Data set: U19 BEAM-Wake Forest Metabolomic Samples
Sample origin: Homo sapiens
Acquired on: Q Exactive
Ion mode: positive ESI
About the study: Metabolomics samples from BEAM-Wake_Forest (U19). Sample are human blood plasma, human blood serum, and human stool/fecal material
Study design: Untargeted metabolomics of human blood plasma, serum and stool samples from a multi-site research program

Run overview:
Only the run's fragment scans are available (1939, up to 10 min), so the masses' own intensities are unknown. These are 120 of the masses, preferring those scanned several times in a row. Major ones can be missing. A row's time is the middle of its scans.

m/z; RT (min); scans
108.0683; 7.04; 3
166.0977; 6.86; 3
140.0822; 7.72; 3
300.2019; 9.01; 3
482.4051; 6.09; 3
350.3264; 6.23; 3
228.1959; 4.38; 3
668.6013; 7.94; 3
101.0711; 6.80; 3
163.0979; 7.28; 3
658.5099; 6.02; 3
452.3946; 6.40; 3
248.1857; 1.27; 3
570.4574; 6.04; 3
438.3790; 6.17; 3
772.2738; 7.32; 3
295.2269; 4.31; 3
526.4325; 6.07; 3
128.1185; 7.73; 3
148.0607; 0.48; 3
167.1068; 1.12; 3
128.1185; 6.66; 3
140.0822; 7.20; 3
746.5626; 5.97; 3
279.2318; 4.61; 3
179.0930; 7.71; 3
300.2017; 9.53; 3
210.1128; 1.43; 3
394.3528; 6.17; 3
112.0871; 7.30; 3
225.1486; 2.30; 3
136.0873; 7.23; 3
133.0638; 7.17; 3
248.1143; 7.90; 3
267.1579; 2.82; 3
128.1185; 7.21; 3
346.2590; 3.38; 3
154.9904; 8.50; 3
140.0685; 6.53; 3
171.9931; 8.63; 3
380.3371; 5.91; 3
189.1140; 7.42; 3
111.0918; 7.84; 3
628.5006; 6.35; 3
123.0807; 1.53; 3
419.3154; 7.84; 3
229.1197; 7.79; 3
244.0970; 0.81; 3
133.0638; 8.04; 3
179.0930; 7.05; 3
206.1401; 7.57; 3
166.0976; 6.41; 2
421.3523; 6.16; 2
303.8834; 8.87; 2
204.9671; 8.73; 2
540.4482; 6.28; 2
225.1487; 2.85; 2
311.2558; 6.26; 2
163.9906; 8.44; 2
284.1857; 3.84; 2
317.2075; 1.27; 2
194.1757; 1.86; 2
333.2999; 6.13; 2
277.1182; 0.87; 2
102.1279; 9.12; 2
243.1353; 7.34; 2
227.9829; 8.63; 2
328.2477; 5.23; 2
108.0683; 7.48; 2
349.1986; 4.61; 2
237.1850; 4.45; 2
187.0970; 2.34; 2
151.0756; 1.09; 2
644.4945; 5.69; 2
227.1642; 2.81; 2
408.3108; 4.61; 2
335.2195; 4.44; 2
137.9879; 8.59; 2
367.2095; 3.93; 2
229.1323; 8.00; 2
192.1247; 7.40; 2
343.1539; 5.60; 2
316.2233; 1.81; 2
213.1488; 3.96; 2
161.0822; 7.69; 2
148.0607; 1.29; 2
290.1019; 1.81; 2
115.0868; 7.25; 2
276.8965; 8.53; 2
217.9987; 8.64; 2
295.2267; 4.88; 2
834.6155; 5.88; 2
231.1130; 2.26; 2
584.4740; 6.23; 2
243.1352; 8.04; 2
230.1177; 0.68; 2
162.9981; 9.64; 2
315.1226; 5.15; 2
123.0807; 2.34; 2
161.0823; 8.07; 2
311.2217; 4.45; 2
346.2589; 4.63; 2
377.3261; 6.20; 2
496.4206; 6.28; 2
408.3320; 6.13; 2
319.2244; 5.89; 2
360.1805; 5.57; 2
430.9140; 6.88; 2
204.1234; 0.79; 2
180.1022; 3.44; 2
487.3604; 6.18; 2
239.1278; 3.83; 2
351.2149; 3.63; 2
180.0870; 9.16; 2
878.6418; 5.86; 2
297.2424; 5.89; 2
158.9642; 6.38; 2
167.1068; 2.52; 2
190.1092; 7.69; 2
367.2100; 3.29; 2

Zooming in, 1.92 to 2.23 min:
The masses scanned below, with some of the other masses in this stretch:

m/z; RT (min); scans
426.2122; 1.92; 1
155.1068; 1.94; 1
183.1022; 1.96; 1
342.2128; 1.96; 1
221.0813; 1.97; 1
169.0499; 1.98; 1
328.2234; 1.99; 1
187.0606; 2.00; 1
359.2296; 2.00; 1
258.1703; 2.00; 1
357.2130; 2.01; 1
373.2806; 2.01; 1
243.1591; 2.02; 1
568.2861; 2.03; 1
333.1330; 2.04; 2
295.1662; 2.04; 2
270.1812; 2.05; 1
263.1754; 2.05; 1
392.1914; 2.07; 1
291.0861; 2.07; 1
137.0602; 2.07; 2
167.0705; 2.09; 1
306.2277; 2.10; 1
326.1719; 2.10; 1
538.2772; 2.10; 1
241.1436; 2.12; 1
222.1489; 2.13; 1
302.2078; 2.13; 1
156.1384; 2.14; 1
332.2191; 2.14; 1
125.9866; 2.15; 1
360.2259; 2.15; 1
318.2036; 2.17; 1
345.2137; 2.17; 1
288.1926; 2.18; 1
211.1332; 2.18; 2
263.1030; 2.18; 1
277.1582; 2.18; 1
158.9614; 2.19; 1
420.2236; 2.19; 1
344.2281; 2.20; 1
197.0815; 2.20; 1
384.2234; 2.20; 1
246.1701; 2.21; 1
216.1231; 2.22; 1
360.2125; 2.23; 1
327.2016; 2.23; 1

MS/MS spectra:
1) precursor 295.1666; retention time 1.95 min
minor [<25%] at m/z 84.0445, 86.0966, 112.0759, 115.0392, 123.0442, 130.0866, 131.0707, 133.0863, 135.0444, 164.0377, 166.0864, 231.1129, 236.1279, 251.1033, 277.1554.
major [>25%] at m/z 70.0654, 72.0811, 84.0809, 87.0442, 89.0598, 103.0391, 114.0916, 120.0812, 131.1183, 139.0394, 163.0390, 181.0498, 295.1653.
Likely formula C15H22N2O4 ([M+H]+, ion C15H23N2O4+).
Structure candidates for C15H22N2O4 [M+H]+, most likely first: CC(=O)NCCCCNC(=O)CCc1ccc(O)c(O)c1 (in silico) 0.07; 2-(6-aminohexanoylamino)-3-(4-hydroxyphenyl)propanoic acid, NCCCCCC(=O)NC(Cc1ccc(O)cc1)C(=O)O 0.04; CC(=O)NCCCCNC(Cc1ccc(O)cc1)C(=O)O (in silico) 0.03; something else 0.86
Fragment ions: m/z 70.0654 C4H8N+; m/z 72.0811 C4H10N+; m/z 84.0445 C4H6NO+; m/z 84.0809 C5H10N+; m/z 86.0966 C5H12N+; m/z 87.0442 C4H7O2+; m/z 103.0391 C4H7O3+; m/z 112.0759 C6H10NO+; m/z 114.0916 C6H12NO+; m/z 115.0392 C5H7O3+; m/z 120.0812 C8H10N+; m/z 123.0442 C7H7O2+; m/z 130.0866 C6H12NO2+; m/z 131.0707 C6H11O3+; m/z 131.1183 C6H15N2O+; m/z 135.0444 C8H7O2+; m/z 139.0394 C7H7O3+; m/z 163.0390 C9H7O3+; m/z 166.0864 C9H12NO2+; m/z 181.0498 C9H9O4+; m/z 231.1129 C13H15N2O2+; m/z 236.1279 C13H18NO3+ (C2H5NO lost); m/z 251.1033 C12H15N2O4+ (C3H8 lost); m/z 277.1554 C15H21N2O3+ (H2O lost); m/z 295.1653 precursor

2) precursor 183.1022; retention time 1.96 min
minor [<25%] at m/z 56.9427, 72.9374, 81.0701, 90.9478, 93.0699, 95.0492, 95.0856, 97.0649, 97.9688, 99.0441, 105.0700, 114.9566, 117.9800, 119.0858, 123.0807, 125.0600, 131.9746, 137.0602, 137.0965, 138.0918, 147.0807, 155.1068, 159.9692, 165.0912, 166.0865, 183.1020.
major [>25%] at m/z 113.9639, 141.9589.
Likely inorganic or metal-containing ion.

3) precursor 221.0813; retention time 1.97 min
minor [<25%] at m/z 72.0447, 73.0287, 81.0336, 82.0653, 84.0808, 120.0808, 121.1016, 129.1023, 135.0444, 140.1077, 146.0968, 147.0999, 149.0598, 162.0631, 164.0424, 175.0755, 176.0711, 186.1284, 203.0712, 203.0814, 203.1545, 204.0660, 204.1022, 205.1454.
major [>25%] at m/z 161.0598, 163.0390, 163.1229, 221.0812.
Neutral losses: C2H4O2 to 161.0598. Fragments with one fitting formula: 84.0808 C5H10N+, 73.0287 C3H5O2+, 72.0447 C3H6NO+.

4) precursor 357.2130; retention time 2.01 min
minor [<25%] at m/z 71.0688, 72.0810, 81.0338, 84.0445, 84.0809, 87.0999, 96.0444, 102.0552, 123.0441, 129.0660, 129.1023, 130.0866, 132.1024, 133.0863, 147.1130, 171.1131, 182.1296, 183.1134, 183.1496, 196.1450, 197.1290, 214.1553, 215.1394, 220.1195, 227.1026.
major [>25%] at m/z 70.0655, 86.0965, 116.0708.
Best ion formula, uncertain: C16H29N4O5+. This ion alone may not settle the call.
Fragment ions: m/z 70.0655 C4H8N+; m/z 72.0810 C4H10N+; m/z 81.0338 C5H5O+; m/z 84.0445 C4H6NO+; m/z 84.0809 C5H10N+; m/z 86.0965 C5H12N+; m/z 116.0708 C5H10NO2+; m/z 129.0660 C5H9N2O2+; m/z 129.1023 C6H13N2O+; m/z 130.0866 C6H12NO2+; m/z 132.1024 C6H14NO2+; m/z 133.0863 C6H13O3+; m/z 147.1130 C6H15N2O2+; m/z 171.1131 C8H15N2O2+; m/z 182.1296 C9H16N3O+; m/z 183.1134 C9H15N2O2+; m/z 183.1496 C10H19N2O+; m/z 196.1450 C10H18N3O+; m/z 197.1290 C10H17N2O2+; m/z 214.1553 C10H20N3O2+; m/z 215.1394 C10H19N2O3+; m/z 227.1026 C10H15N2O4+

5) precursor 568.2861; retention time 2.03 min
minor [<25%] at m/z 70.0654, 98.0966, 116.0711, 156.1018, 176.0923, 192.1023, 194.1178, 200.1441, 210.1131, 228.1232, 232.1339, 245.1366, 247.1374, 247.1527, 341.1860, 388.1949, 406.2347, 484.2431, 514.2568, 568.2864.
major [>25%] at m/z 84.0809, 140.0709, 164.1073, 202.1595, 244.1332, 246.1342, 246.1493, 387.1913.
Likely formula C27H41N3O10 ([M+H]+, ion C27H42N3O10+). Likely class: Carboxylic acids and derivatives.
Structure candidates for C27H41N3O10 [M+H]+, most likely first: O=C(O)C(CCc1ccccc1)NC(CCCCNCC(=O)C(O)C(O)C(O)CO)C(=O)N1CCCC1C(=O)O (in silico) 0.21; something else 0.79
Fragment ions: m/z 70.0654 C4H8N+; m/z 84.0809 C5H10N+; m/z 98.0966 C6H12N+; m/z 116.0711 C5H10NO2+; m/z 140.0709 C7H10NO2+; m/z 156.1018 C8H14NO2+; m/z 164.1073 C10H14NO+; m/z 176.0923 C7H14NO4+; m/z 192.1023 C11H14NO2+; m/z 194.1178 C11H16NO2+; m/z 200.1441 C14H18N+; m/z 202.1595 C14H20N+; m/z 210.1131 C11H16NO3+; m/z 228.1232 C11H18NO4+; m/z 232.1339 C14H18NO2+; m/z 244.1332 C15H18NO2+; m/z 246.1342 C11H20NO5+; m/z 246.1493 C15H20NO2+; m/z 341.1860 C20H25N2O3+; m/z 387.1913 C21H27N2O5+; m/z 406.2347 C21H32N3O5+; m/z 484.2431 C23H36N2O9+•; m/z 514.2568 C27H36N3O7+ (3 H2O lost); m/z 568.2864 precursor

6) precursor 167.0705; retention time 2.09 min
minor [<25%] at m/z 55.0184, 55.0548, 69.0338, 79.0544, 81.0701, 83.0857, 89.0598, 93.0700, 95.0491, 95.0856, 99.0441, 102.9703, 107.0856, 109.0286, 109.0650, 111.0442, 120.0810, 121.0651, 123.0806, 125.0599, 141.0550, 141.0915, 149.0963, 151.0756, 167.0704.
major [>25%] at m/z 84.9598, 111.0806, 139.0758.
The ion is C9H11O3+.
Fragment ions: m/z 55.0184 C3H3O+; m/z 55.0548 C4H7+; m/z 69.0338 C4H5O+ (C5H6O2 lost); m/z 79.0544 C6H7+ (C3H4O3 lost); m/z 81.0701 C6H9+ (C3H2O3 lost); m/z 83.0857 C6H11+ (C3O3 lost); m/z 93.0700 C7H9+ (C2H2O3 lost); m/z 95.0491 C6H7O+ (C3H4O2 lost); m/z 95.0856 C7H11+ (C2O3 lost); m/z 99.0441 C5H7O2+ (C4H4O lost); m/z 109.0286 C6H5O2+ (C3H6O lost); m/z 109.0650 C7H9O+ (C2H2O2 lost); m/z 111.0442 C6H7O2+ (C3H4O lost); m/z 111.0806 C7H11O+ (C2O2 lost); m/z 121.0651 C8H9O+ (CH2O2 lost); m/z 123.0806 C8H11O+ (CO2 lost); m/z 125.0599 C7H9O2+ (C2H2O lost); m/z 139.0758 C8H11O2+ (CO lost); m/z 141.0550 C7H9O3+ (C2H2 lost); m/z 167.0704 precursor

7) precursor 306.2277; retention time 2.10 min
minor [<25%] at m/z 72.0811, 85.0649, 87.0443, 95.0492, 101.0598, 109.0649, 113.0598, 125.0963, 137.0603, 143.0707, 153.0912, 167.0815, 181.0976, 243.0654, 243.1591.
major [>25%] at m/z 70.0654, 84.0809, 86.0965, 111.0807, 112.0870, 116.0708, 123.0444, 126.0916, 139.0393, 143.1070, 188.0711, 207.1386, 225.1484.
Best ion formula, uncertain: C15H32NO5+. A better scan would help confirm this.
Fragment ions: m/z 70.0654 C4H8N+; m/z 72.0811 C4H10N+; m/z 84.0809 C5H10N+; m/z 85.0649 C5H9O+; m/z 86.0965 C5H12N+; m/z 87.0443 C4H7O2+; m/z 95.0492 C6H7O+; m/z 101.0598 C5H9O2+; m/z 109.0649 C7H9O+; m/z 111.0807 C7H11O+; m/z 113.0598 C6H9O2+; m/z 116.0708 C5H10NO2+; m/z 123.0444 C7H7O2+; m/z 125.0963 C8H13O+; m/z 126.0916 C7H12NO+; m/z 137.0603 C8H9O2+; m/z 139.0393 C7H7O3+; m/z 143.0707 C7H11O3+; m/z 143.1070 C8H15O2+; m/z 153.0912 C9H13O2+; m/z 207.1386 C13H19O2+; m/z 225.1484 C13H21O3+; m/z 243.1591 C13H23O4+

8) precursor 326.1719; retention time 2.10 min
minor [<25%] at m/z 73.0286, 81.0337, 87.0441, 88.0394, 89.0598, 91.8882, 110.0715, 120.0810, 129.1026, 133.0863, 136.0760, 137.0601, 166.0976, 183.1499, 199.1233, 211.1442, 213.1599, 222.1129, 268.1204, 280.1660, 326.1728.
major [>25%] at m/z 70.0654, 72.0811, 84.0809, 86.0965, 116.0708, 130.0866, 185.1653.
Likely formula C15H23N3O5 ([M+H]+, ion C15H24N3O5+). A better scan would help confirm this.
Fragment ions: m/z 70.0654 C4H8N+; m/z 72.0811 C4H10N+; m/z 73.0286 C3H5O2+; m/z 81.0337 C5H5O+; m/z 84.0809 C5H10N+; m/z 86.0965 C5H12N+; m/z 87.0441 C4H7O2+; m/z 88.0394 C3H6NO2+; m/z 89.0598 C4H9O2+; m/z 110.0715 C5H8N3+; m/z 116.0708 C5H10NO2+; m/z 120.0810 C8H10N+; m/z 129.1026 C6H13N2O+; m/z 130.0866 C6H12NO2+; m/z 133.0863 C6H13O3+; m/z 136.0760 C8H10NO+; m/z 137.0601 C8H9O2+; m/z 166.0976 C8H12N3O+; m/z 183.1499 C10H19N2O+; m/z 185.1653 C10H21N2O+; m/z 199.1233 C13H15N2+; m/z 213.1599 C11H21N2O2+; m/z 222.1129 C12H16NO3+; m/z 280.1660 C14H22N3O3+ (CH2O2 lost); m/z 326.1728 precursor

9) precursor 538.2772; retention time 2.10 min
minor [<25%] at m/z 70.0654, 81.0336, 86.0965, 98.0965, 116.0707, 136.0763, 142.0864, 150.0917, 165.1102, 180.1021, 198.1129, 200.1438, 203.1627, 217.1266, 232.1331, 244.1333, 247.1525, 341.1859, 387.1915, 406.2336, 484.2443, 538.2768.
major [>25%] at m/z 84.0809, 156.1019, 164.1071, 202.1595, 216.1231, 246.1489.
Fragments with one fitting formula: 164.1071 C10H14NO+, 156.1019 C8H14NO2+, 142.0864 C7H12NO2+, 116.0707 C5H10NO2+, 98.0965 C6H12N+, 86.0965 C5H12N+, 84.0809 C5H10N+, 81.0336 C5H5O+, 70.0654 C4H8N+. Often a marker: 84.0809 (lysine or pipecolate immonium); isomers are possible.

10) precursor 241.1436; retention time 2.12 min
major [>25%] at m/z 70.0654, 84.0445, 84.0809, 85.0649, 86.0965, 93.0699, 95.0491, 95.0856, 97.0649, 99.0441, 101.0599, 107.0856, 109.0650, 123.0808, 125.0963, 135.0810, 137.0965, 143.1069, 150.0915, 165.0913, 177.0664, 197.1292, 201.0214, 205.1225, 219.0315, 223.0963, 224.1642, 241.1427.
Neutral losses: 2 H2O to 205.1225, C6H10O4 to 95.0856. Fragments with one fitting formula: 165.0913 C10H13O2+, 143.1069 C8H15O2+, 137.0965 C9H13O+, 135.0810 C9H11O+, 125.0963 C8H13O+, 123.0808 C8H11O+, 109.0650 C7H9O+, 107.0856 C8H11+, 101.0599 C5H9O2+, 99.0441 C5H7O2+, 97.0649 C6H9O+, 95.0856 C7H11+, 95.0491 C6H7O+, 93.0699 C7H9+, 86.0965 C5H12N+, 85.0649 C5H9O+, 84.0809 C5H10N+, 70.0654 C4H8N+. Often a marker: 86.0965 (leucine or isoleucine immonium), 84.0809 (lysine or pipecolate immonium), 70.0654 (proline immonium); isomers are possible.

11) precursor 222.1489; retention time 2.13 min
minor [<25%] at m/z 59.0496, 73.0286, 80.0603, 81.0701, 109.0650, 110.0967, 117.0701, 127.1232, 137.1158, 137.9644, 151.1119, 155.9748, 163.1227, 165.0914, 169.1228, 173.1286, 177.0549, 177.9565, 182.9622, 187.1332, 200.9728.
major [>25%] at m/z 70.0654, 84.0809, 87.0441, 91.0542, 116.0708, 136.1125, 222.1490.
The ion is C13H20NO2+. A better scan would help confirm this.
Fragment ions: m/z 59.0496 C3H7O+; m/z 70.0654 C4H8N+; m/z 73.0286 C3H5O2+; m/z 81.0701 C6H9+; m/z 84.0809 C5H10N+; m/z 87.0441 C4H7O2+; m/z 91.0542 C7H7+; m/z 109.0650 C7H9O+; m/z 110.0967 C7H12N+; m/z 116.0708 C5H10NO2+; m/z 117.0701 C9H9+; m/z 136.1125 C9H14N+ (C4H6O2 lost); m/z 151.1119 C10H15O+ (C3H5NO lost); m/z 165.0914 C10H13O2+ (C3H7N lost); m/z 169.1228 C10H17O2+ (C3H3N lost); m/z 222.1490 precursor

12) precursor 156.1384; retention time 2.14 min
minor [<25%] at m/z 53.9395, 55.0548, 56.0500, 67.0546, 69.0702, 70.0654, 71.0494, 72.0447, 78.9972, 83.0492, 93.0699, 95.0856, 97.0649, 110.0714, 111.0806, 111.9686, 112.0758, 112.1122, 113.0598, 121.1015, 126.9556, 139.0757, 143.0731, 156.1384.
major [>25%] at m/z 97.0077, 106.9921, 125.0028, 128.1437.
The ion is C9H18NO+. Some main peaks are unassigned, so the spectrum may be mixed.

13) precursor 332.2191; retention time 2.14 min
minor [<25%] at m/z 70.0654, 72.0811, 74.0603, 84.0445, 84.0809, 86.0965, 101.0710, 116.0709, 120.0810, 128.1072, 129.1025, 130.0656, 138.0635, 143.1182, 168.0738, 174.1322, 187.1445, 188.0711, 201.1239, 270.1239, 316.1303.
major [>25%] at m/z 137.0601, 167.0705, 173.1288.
Likely formula C15H29N3O5 ([M+H]+, ion C15H30N3O5+).
Structure candidates for C15H29N3O5 [M+H]+, most likely first: Thr-Val-Leu, CC(C)CC(NC(=O)C(NC(=O)C(N)C(C)O)C(C)C)C(=O)O 0.16; Thr-Val-Ile, CCC(C)C(NC(=O)C(NC(=O)C(N)C(C)O)C(C)C)C(=O)O 0.09; something else 0.75
Fragment ions: m/z 72.0811 C4H10N+; m/z 74.0603 C3H8NO+; m/z 86.0965 C5H12N+; m/z 101.0710 C4H9N2O+; m/z 137.0601 C8H9O2+; m/z 167.0705 C9H11O3+; m/z 173.1288 C8H17N2O2+; m/z 187.1445 C9H19N2O2+; m/z 201.1239 C9H17N2O3+

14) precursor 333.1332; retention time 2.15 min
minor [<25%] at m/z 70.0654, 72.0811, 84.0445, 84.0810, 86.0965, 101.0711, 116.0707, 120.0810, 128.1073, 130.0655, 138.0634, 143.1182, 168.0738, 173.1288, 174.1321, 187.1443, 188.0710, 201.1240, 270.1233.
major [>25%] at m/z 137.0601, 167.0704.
The ion is C18H21O6+. A better scan would help confirm this.
Fragment ions: m/z 137.0601 C8H9O2+; m/z 167.0704 C9H11O3+

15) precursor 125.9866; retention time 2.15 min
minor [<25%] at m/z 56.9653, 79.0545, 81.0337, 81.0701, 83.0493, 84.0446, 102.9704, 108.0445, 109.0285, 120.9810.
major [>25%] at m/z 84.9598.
Probably not a sample metabolite as such: calcium adduct ion, CaC3H4NO2+.

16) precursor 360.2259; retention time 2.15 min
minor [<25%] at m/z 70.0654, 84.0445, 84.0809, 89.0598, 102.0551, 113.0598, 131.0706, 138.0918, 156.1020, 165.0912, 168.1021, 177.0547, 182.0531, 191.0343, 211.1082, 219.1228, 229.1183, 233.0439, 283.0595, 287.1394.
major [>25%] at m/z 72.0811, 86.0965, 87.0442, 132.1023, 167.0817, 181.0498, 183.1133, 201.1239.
Fragments with one fitting formula: 168.1021 C9H14NO2+, 167.0817 C8H11N2O2+, 165.0912 C10H13O2+, 138.0918 C8H12NO+, 132.1023 C6H14NO2+, 131.0706 C6H11O3+, 113.0598 C6H9O2+, 102.0551 C4H8NO2+, 89.0598 C4H9O2+, 87.0442 C4H7O2+, 86.0965 C5H12N+, 84.0809 C5H10N+, 84.0445 C4H6NO+, 72.0811 C4H10N+, 70.0654 C4H8N+. Often a marker: 86.0965 (leucine or isoleucine immonium); isomers are possible.

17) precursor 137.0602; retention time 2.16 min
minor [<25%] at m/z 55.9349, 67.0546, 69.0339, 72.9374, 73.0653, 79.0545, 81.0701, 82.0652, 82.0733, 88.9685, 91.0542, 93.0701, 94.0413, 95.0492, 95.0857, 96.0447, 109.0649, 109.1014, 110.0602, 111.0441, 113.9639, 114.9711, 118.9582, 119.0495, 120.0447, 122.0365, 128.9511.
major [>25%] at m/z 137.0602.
The ion is C8H9O2+.

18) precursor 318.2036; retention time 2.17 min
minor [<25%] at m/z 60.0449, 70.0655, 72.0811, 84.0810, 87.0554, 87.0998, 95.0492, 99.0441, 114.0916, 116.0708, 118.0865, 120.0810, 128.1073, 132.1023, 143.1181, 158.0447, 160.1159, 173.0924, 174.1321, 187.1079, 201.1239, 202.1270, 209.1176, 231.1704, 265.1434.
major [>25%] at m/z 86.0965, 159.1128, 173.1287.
Likely formula C14H27N3O5 ([M+H]+, ion C14H28N3O5+). Likely class: Carboxylic acids and derivatives.
Structure candidates for C14H27N3O5 [M+H]+, most likely first: Ser-Val-Ile, CCC(C)C(NC(=O)C(NC(=O)C(N)CO)C(C)C)C(=O)O 0.20; Ser-Val-Leu, CC(C)CC(NC(=O)C(NC(=O)C(N)CO)C(C)C)C(=O)O 0.15; Ser-Leu-Val, CC(C)CC(NC(=O)C(N)CO)C(=O)NC(C(=O)O)C(C)C 0.07; something else 0.58
Fragment ions: m/z 60.0449 C2H6NO+; m/z 70.0655 C4H8N+; m/z 72.0811 C4H10N+; m/z 86.0965 C5H12N+; m/z 87.0554 C3H7N2O+; m/z 99.0441 C5H7O2+; m/z 114.0916 C6H12NO+; m/z 116.0708 C5H10NO2+; m/z 118.0865 C5H12NO2+; m/z 128.1073 C7H14NO+; m/z 159.1128 C7H15N2O2+; m/z 173.1287 C8H17N2O2+; m/z 187.1079 C8H15N2O3+; m/z 201.1239 C9H17N2O3+

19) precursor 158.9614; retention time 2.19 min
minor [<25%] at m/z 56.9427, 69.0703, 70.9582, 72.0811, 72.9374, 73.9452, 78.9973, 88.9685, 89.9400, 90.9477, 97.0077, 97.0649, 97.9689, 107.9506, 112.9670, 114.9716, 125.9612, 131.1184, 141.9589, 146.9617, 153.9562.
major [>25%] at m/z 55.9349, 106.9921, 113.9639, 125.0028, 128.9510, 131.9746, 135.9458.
Likely salt cluster ion.

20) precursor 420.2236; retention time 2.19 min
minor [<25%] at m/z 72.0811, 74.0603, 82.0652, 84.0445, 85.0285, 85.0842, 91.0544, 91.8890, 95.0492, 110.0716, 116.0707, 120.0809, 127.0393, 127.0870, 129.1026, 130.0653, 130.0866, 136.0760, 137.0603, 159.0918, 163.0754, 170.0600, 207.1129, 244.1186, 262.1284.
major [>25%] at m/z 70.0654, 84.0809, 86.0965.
Best ion formula, uncertain: C19H34NO9+. A better scan would help confirm this.
Fragment ions: m/z 85.0285 C4H5O2+; m/z 91.0544 C7H7+; m/z 95.0492 C6H7O+; m/z 127.0393 C6H7O3+; m/z 137.0603 C8H9O2+; m/z 163.0754 C10H11O2+; m/z 170.0600 C11H8NO+; m/z 244.1186 C11H18NO5+; m/z 262.1284 C11H20NO6+

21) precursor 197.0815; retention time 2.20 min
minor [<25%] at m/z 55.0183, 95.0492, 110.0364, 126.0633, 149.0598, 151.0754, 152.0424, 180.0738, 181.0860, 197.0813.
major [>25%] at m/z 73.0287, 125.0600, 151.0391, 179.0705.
Tentatively beta-Hydroxypropiovanillone, COc1cc(C(=O)CCO)ccc1O (C10H12O4, [M+H]+). Likely class: Organooxygen compounds.
Structure candidates for C10H12O4 [M+H]+, most likely first: beta-Hydroxypropiovanillone, COc1cc(C(=O)CCO)ccc1O 0.57; 3-hydroxy-1-(3-hydroxy-4-methoxyphenyl)propan-1-one, COc1ccc(C(=O)CCO)cc1O 0.03; something else 0.40
Fragment ions: m/z 73.0287 C3H5O2+; m/z 125.0600 C7H9O2+ (C3H4O2 lost); m/z 151.0391 C8H7O3+ (C2H6O lost); m/z 151.0754 C9H11O2+ (CH2O2 lost); m/z 179.0705 C10H11O3+ (H2O lost); m/z 197.0813 precursor

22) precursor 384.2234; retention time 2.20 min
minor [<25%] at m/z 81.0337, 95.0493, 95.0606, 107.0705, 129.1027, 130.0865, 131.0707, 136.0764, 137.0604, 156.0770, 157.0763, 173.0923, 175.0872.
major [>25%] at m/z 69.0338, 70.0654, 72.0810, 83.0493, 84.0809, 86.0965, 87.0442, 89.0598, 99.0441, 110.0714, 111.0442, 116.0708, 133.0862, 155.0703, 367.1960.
Best ion formula, uncertain: C16H34NO9+.
Fragment ions: m/z 69.0338 C4H5O+; m/z 81.0337 C5H5O+; m/z 83.0493 C5H7O+; m/z 87.0442 C4H7O2+; m/z 89.0598 C4H9O2+; m/z 95.0493 C6H7O+; m/z 99.0441 C5H7O2+; m/z 107.0705 C4H11O3+; m/z 111.0442 C6H7O2+; m/z 131.0707 C6H11O3+; m/z 133.0862 C6H13O3+; m/z 137.0604 C8H9O2+; m/z 155.0703 C8H11O3+; m/z 367.1960 C16H31O9+ (NH3 lost)

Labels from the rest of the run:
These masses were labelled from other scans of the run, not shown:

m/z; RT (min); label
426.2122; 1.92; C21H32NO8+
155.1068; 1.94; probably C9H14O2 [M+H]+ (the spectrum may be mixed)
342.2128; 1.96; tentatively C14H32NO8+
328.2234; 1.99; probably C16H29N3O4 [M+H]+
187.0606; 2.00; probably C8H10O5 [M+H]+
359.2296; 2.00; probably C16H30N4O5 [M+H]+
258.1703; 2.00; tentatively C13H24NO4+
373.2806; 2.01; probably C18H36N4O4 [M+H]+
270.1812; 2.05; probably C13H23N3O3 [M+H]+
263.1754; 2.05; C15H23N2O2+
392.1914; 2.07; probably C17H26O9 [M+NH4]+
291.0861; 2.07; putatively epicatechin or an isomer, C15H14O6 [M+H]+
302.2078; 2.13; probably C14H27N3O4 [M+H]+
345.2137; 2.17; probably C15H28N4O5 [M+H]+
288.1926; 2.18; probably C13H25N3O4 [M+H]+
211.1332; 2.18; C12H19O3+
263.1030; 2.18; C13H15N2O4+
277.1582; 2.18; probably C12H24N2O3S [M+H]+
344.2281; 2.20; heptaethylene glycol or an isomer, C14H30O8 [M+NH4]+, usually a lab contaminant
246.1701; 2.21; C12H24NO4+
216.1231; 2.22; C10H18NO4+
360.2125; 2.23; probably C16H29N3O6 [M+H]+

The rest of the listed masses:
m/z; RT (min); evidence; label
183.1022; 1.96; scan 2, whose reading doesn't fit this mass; not assigned
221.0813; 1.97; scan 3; not assigned
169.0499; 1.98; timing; probably [M+H-H2O]+ of the molecule that gives 187.0606 (C8H10O5)
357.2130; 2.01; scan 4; tentatively C16H29N4O5+
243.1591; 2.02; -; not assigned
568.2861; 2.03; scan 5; probably C27H41N3O10 [M+H]+
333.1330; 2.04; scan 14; probably C18H21O6+
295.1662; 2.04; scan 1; probably C15H22N2O4 [M+H]+
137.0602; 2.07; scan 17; probably C8H9O2+
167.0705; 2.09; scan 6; C9H11O3+
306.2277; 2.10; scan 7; tentatively C15H32NO5+
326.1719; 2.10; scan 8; probably C15H23N3O5 [M+H]+
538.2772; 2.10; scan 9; not assigned
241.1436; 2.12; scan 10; not assigned
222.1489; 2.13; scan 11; probably C13H20NO2+
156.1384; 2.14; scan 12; probably C9H18NO+ (the spectrum may be mixed)
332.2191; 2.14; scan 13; probably C15H29N3O5 [M+H]+
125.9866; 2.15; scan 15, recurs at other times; probably a calcium adduct ion (perhaps background, or a peak's tail)
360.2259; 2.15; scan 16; not assigned
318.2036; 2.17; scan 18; probably C14H27N3O5 [M+H]+
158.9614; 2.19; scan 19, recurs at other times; probably a salt cluster ion (perhaps background, or a peak's tail)
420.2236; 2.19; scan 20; tentatively C19H34NO9+
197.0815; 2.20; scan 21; tentatively beta-Hydroxypropiovanillone, C10H12O4 [M+H]+
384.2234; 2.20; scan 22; tentatively C16H34NO9+, in a PEG-type series, so probably a contaminant
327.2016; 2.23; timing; probably [M+H]+ of the molecule that gives 344.2281 (heptaethylene glycol or an isomer), usually a lab contaminant

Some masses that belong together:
- At 2.00 min, 2 masses probably come from one molecule, C8H10O5: 187.0606 [M+H]+ and 169.0499 [M+H-H2O]+.
- At 2.20 min, 2 masses probably come from one molecule, heptaethylene glycol or an isomer (C14H30O8), usually a lab contaminant: 344.2281 [M+NH4]+ and 327.2016 [M+H]+.